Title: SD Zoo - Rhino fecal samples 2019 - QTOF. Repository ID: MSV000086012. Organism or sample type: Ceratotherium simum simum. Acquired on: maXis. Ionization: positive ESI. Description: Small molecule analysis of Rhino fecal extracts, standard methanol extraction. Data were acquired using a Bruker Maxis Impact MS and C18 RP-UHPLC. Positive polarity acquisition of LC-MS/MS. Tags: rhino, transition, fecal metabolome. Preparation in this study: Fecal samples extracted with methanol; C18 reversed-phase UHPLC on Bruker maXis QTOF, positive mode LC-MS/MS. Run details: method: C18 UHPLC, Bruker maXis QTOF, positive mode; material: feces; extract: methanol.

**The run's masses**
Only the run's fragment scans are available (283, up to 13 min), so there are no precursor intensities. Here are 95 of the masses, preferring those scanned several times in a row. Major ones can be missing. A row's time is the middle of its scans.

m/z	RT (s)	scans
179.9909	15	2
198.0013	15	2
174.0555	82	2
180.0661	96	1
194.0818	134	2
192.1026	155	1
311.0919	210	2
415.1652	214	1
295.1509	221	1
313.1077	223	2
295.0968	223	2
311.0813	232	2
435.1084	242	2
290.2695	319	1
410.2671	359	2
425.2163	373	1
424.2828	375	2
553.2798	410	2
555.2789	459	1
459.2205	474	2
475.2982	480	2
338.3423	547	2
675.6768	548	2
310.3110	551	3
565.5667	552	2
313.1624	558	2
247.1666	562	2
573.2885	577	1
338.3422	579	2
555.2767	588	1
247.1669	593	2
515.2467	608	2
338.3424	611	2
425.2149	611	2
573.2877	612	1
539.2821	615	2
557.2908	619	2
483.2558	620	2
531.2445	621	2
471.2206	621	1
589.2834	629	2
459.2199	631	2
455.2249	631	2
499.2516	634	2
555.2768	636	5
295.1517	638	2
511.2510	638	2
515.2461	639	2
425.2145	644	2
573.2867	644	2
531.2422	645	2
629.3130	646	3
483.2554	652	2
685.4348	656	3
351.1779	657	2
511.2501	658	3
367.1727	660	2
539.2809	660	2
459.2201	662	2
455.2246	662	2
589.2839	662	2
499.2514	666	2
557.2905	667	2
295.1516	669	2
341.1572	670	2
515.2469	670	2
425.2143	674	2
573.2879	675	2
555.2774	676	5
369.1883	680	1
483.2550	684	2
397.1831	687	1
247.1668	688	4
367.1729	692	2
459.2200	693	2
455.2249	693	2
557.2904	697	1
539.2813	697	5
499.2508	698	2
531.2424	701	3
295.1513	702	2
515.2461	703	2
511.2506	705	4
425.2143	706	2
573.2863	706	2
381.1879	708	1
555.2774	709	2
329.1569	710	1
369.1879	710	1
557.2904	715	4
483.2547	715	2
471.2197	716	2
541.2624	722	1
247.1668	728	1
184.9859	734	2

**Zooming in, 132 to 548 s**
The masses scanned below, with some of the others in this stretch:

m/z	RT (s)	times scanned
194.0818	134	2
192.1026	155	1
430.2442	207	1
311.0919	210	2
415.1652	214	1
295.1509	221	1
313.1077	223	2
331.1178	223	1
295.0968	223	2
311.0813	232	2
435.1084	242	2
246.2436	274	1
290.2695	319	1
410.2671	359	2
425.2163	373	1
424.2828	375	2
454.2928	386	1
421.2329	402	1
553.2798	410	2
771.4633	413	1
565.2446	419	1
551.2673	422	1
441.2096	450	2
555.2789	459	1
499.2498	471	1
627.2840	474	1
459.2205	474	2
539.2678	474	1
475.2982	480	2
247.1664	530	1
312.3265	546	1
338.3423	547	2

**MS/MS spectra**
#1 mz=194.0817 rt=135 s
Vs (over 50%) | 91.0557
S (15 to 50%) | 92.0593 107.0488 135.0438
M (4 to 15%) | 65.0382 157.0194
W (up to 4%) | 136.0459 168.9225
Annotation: Best ion formula, uncertain: C10H12NO3+. Another ion of the same compound would help confirm this.

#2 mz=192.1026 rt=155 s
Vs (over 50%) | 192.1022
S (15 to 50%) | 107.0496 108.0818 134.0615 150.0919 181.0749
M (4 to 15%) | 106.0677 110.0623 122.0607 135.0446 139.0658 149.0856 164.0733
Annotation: Composition C11H14NO2+; not identified further. A better scan would help confirm this.
Fragment ions: 107.0496: C7H7O+ (C4H7NO lost); 108.0818: C7H10N+ (C4H4O2 lost); 122.0607: C7H8NO+ (C4H6O lost); 135.0446: C8H7O2+ (C3H7N lost); 150.0919: C9H12NO+ (C2H2O lost); 192.1022: C11H14NO2+ (precursor)

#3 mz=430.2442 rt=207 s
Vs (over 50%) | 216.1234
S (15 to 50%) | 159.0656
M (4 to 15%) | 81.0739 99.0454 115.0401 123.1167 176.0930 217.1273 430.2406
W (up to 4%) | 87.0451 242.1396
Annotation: Likely COC(=O)CCC(=O)OCCN1C(C)(C)CC(OC(=O)CCC(=O)OC)CC1(C)C (C21H35NO8, [M+H]+). Class: Carboxylic acids and derivatives.
Ranked candidates for C21H35NO8 [M+H]+: COC(=O)CCC(=O)OCCN1C(C)(C)CC(OC(=O)CCC(=O)OC)CC1(C)C (78%); not listed (22%)
Fragment ions: 99.0454: C5H7O2+; 115.0401: C5H7O3+ (piece *C(=O)CCC(=O)OC); 123.1167: C9H15+; 159.0656: C7H11O4+ (piece *CCOC(=O)CCC(=O)OC); 176.0930: C7H14NO4+; 216.1234: C10H18NO4+; 430.2406: C21H36NO8+ (precursor)

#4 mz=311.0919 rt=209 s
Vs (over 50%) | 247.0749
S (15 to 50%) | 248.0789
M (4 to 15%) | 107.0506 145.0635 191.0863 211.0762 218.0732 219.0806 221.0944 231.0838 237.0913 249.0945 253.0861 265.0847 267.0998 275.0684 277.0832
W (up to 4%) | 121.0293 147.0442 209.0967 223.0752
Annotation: Ion C18H15O5+, likely [M+H]+ of C18H14O5; structure open.
Fragment ions: 191.0863: C15H11+; 211.0762: C14H11O2+; 219.0806: C16H11O+ (C2H4O4 lost); 237.0913: C16H13O2+ (C2H2O3 lost); 247.0749: C17H11O2+ (CH2O2 + H2O lost); 253.0861: C16H13O3+ (C2H2O2 lost); 265.0847: C17H13O3+ (CH2O2 lost); 267.0998: C17H15O3+ (CO2 lost); 275.0684: C18H11O3+ (2 H2O lost)

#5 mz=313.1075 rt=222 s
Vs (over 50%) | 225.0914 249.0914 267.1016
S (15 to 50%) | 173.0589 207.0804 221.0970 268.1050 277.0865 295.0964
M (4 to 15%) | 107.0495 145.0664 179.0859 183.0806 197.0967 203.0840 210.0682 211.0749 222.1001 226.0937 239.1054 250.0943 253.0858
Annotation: Ion C18H17O5+, likely [M+H]+ of C18H16O5; structure open.
Fragment ions: 107.0495: C7H7O+; 173.0589: C11H9O2+; 179.0859: C14H11+; 183.0806: C13H11O+; 197.0967: C14H13O+; 207.0804: C15H11O+; 211.0749: C14H11O2+; 221.0970: C16H13O+ (C2H4O4 lost); 225.0914: C15H13O2+ (C3H4O3 lost); 239.1054: C16H15O2+ (C2H2O3 lost); 249.0914: C17H13O2+ (CH2O2 + H2O lost); 253.0858: C16H13O3+ (C2H4O2 lost); 267.1016: C17H15O3+ (CH2O2 lost); 277.0865: C18H13O3+ (2 H2O lost); 295.0964: C18H15O4+ (H2O lost)

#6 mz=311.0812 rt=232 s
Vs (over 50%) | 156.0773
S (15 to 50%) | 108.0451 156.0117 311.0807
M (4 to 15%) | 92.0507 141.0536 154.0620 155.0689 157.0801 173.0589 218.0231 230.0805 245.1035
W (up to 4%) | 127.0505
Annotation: Likely Sulfadimethoxine, COc1cc(NS(=O)(=O)c2ccc(N)cc2)nc(OC)n1 (C12H14N4O4S, [M+H]+).
Ranked candidates for C12H14N4O4S [M+H]+: Sulfadimethoxine, COc1cc(NS(=O)(=O)c2ccc(N)cc2)nc(OC)n1 (79%); sulphamoprine, COc1cc(OC)nc(NS(=O)(=O)c2ccc(N)cc2)n1 (9%); Sulfadoxine, COc1ncnc(NS(=O)(=O)c2ccc(N)cc2)c1OC (5%); not listed (7%)
Fragment ions: 92.0507: C6H6N+ (piece *c1ccc(N)cc1); 108.0451: C6H6NO+; 154.0620: C6H8N3O2+ (piece *Nc1cc(OC)nc(OC)n1); 156.0117: C6H6NO2S+ (piece *S(=O)(=O)c1ccc(N)cc1); 156.0773: C6H10N3O2+ (piece *Nc1cc(OC)nc(OC)n1); 218.0231: C6H8N3O4S+ (piece *S(=O)(=O)Nc1cc(OC)nc(OC)n1); 245.1035: C12H13N4O2+ (H2O2S lost); 311.0807: C12H15N4O4S+ (precursor)

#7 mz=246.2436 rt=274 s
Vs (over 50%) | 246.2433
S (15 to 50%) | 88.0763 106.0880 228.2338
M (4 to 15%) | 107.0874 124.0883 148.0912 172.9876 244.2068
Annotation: Composition C14H32NO2+; not identified further. A better scan would help confirm this.

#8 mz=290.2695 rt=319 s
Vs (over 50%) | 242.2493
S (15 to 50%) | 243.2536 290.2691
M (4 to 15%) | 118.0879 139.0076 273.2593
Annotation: Composition C16H36NO3+; not identified further. A better scan would help confirm this.
Fragment ions: 242.2493: C15H32NO+ (CH4O2 lost); 290.2691: C16H36NO3+ (precursor)

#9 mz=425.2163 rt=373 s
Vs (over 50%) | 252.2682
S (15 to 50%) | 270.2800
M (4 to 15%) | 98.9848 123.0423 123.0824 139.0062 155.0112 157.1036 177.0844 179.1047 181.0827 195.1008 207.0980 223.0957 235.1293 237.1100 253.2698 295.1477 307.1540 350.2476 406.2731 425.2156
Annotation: Best ion formula, uncertain: C20H34NaO8+. This spectrum alone may not be enough to confirm it. Some main peaks are unassigned, so the spectrum may be mixed.

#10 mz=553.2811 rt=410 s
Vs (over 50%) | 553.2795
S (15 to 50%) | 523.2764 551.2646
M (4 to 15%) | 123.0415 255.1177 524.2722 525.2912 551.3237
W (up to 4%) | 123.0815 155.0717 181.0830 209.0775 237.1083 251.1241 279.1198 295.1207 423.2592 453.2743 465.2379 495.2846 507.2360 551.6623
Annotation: Best ion formula, uncertain: C30H42NaO8+. A better scan would help confirm this.

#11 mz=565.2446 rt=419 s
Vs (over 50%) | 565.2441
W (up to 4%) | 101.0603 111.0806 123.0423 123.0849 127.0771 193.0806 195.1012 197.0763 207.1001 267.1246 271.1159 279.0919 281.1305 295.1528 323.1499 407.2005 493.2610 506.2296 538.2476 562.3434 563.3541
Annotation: Ion C33H33N4O5+, likely [M+H]+ of C33H32N4O5; structure open. A better scan would help confirm this.
Ranked candidates for C33H32N4O5 [M+H]+: C=CC1=C(C)c2nc1cc1[nH]c(cc3nc(cc4[nH]c([o+]2)c(C=C)c4C)C(C)=C3CCC(=O)O)c(CCC(=O)[O-])c1C (11%); C=Cc1c(C)c2cc3nc(c4c5nc(cc6[nH]c(cc1[nH]2)c(C)c6CC)C(C)=C5C(=O)OC(=O)C4)C(CCC(=O)O)C3 (9%); not listed (80%)
Fragment ions: 101.0603: C5H9O2+; 111.0806: C7H11O+; 279.0919: C20H11N2+; 323.1499: C18H19N4O2+; 407.2005: C29H27O2+; 493.2610: C31H33N4O2+ (C2O3 lost); 565.2441: C33H33N4O5+ (precursor)

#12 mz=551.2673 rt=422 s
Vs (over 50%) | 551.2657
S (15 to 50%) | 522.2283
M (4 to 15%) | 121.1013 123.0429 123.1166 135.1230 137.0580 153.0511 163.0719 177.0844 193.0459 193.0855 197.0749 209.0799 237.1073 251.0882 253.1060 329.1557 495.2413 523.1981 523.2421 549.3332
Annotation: Best ion formula, uncertain: C33H35N4O4+. Class: Tetrapyrroles and derivatives. A better scan would help confirm this.
Ranked candidates for C33H34N4O4 [M+H]+: CCCC1=C(C)c2cc3nc(cc4[nH]c(cc5[nH]c6c(c1n2)C(=O)OC(=O)c6c5C)C(CC)C4C)C(C(C)=O)=C3C (12%); CCC1=C(C)C2=NC1=CC1=NC3=C(C(=O)OC(=O)C3=C1C)C1=NC(=CC3=NC(=C2)C(CC)=C3C)C(C)C1CCCO (in silico) (3%); not listed (85%)
Fragment ions: 121.1013: C9H13+; 123.1166: C9H15+; 135.1230: C4H15N4O+; 329.1557: C23H21O2+; 495.2413: C30H31N4O3+ (C3H4O lost); 551.2657: C33H35N4O4+ (precursor)

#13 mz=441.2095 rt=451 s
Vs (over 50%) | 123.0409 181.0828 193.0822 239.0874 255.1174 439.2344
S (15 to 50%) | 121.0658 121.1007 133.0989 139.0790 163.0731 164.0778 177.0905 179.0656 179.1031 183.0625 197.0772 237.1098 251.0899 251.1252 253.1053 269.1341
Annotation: Ion C20H34NaO9+, likely [M+Na]+ of C20H34O9; structure open. A better scan would help confirm this.
Fragment ions: 121.1007: C9H13+; 179.1031: C9H16NaO2+; 251.0899: C11H16NaO5+; 251.1252: C12H20NaO4+; 269.1341: C12H22NaO5+

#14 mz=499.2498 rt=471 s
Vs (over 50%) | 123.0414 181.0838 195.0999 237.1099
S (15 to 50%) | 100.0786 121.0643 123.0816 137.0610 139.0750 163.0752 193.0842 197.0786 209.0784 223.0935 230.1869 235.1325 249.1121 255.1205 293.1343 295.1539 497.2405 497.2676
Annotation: Low-mass fragments fit 123.0816 C8H11O+.

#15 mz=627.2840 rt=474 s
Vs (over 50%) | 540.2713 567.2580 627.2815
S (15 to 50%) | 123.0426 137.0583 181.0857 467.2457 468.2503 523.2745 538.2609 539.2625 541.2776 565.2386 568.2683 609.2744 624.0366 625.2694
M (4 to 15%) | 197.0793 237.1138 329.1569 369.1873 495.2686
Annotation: Best ion formula, uncertain: C35H39N4O7+. A better scan would help confirm this.
Ranked candidates for C35H38N4O7 [M+H]+: CCC1c2cc3[nH]c4c(c3C)C(=O)C(O)(C(=O)OC)c4c3nc(cc4[nH]c(cc(n2)C1C)c(C(C)=O)c4C)C(C)C3CCC(=O)O (25%); not listed (75%)
Fragment ions: 369.1873: C26H25O2+; 495.2686: C32H35N2O3+; 523.2745: C32H35N4O3+; 538.2609: C34H36NO5+ (CH3N3O2 lost); 567.2580: C33H35N4O5+ (C2H4O2 lost); 609.2744: C35H37N4O6+ (H2O lost); 627.2815: C35H39N4O7+ (precursor)

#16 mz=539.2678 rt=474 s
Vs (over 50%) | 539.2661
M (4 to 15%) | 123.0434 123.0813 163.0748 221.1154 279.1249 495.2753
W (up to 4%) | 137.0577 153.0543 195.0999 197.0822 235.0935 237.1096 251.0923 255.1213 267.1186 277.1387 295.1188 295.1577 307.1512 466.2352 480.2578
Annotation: Mass differences fit CO2 to 495.2753. Low-mass fragments fit 123.0813 C8H11O+.

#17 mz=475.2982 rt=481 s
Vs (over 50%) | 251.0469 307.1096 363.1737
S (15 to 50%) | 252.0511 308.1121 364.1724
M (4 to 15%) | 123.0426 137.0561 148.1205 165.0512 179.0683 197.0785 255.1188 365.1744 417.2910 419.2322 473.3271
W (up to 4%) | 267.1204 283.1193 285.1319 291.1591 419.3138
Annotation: Ion C28H44O4P+, likely [M+H]+ of C28H43O4P; structure open. Class: Organic phosphoric acids and derivatives.
Fragment ions: 251.0469: C12H12O4P+; 307.1096: C16H20O4P+; 363.1737: C20H28O4P+; 419.2322: C24H36O4P+ (C4H8 lost)

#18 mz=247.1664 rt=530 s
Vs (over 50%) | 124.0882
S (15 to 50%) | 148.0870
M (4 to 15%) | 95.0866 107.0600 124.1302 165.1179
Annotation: Best ion formula, uncertain: C12H19N6+.
Fragment ions: 95.0866: C7H11+; 107.0600: C6H7N2+; 124.0882: C6H10N3+; 148.0870: C8H10N3+ (C4H9N3 lost)

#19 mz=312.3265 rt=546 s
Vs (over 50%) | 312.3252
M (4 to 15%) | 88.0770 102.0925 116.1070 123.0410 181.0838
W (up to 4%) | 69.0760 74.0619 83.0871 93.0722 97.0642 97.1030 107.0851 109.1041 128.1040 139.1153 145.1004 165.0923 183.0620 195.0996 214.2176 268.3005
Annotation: Ion C20H42NO+, likely [M+H]+ of C20H41NO; structure open.

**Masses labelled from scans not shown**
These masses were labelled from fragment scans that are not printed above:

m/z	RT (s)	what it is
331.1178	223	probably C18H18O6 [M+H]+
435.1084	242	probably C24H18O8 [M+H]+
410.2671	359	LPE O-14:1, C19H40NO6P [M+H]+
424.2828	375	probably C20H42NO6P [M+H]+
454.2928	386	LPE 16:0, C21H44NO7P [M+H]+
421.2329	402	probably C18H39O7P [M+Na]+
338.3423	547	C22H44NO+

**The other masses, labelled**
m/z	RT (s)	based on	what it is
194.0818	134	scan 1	tentatively C10H12NO3+
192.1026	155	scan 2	probably C11H14NO2+
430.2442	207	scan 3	likely COC(=O)CCC(=O)OCCN1C(C)(C)CC(OC(=O)CCC(=O)OC)CC1(C)C, C21H35NO8 [M+H]+, usually a lab contaminant
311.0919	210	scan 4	probably C18H14O5 [M+H]+
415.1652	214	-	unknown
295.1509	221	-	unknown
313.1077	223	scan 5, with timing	probably [M+H-H2O]+ of the molecule that gives 331.1178 (C18H18O6)
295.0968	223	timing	probably [M+H-2H2O]+ of the molecule that gives 331.1178 (C18H18O6)
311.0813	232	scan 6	likely Sulfadimethoxine, C12H14N4O4S [M+H]+, often an added standard
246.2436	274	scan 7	probably C14H32NO2+
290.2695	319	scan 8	probably C16H36NO3+
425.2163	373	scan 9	tentatively C20H34NaO8+ (the spectrum may be mixed)
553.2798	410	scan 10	tentatively C30H42NaO8+
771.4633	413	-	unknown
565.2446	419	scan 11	probably C33H32N4O5 [M+H]+
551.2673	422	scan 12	tentatively C33H35N4O4+
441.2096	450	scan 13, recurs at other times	probably C20H34O9 [M+Na]+ (perhaps background, or a peak's tail)
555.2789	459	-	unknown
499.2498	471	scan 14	unknown
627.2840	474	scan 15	tentatively C35H39N4O7+
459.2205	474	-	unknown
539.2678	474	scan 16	unknown
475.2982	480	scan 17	probably C28H43O4P [M+H]+
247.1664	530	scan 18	tentatively C12H19N6+
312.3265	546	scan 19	probably C20H41NO [M+H]+

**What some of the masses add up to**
- At 223 s, 3 masses probably come from one molecule, C18H18O6: 331.1178 [M+H]+, 313.1077 [M+H-H2O]+ and 295.0968 [M+H-2H2O]+.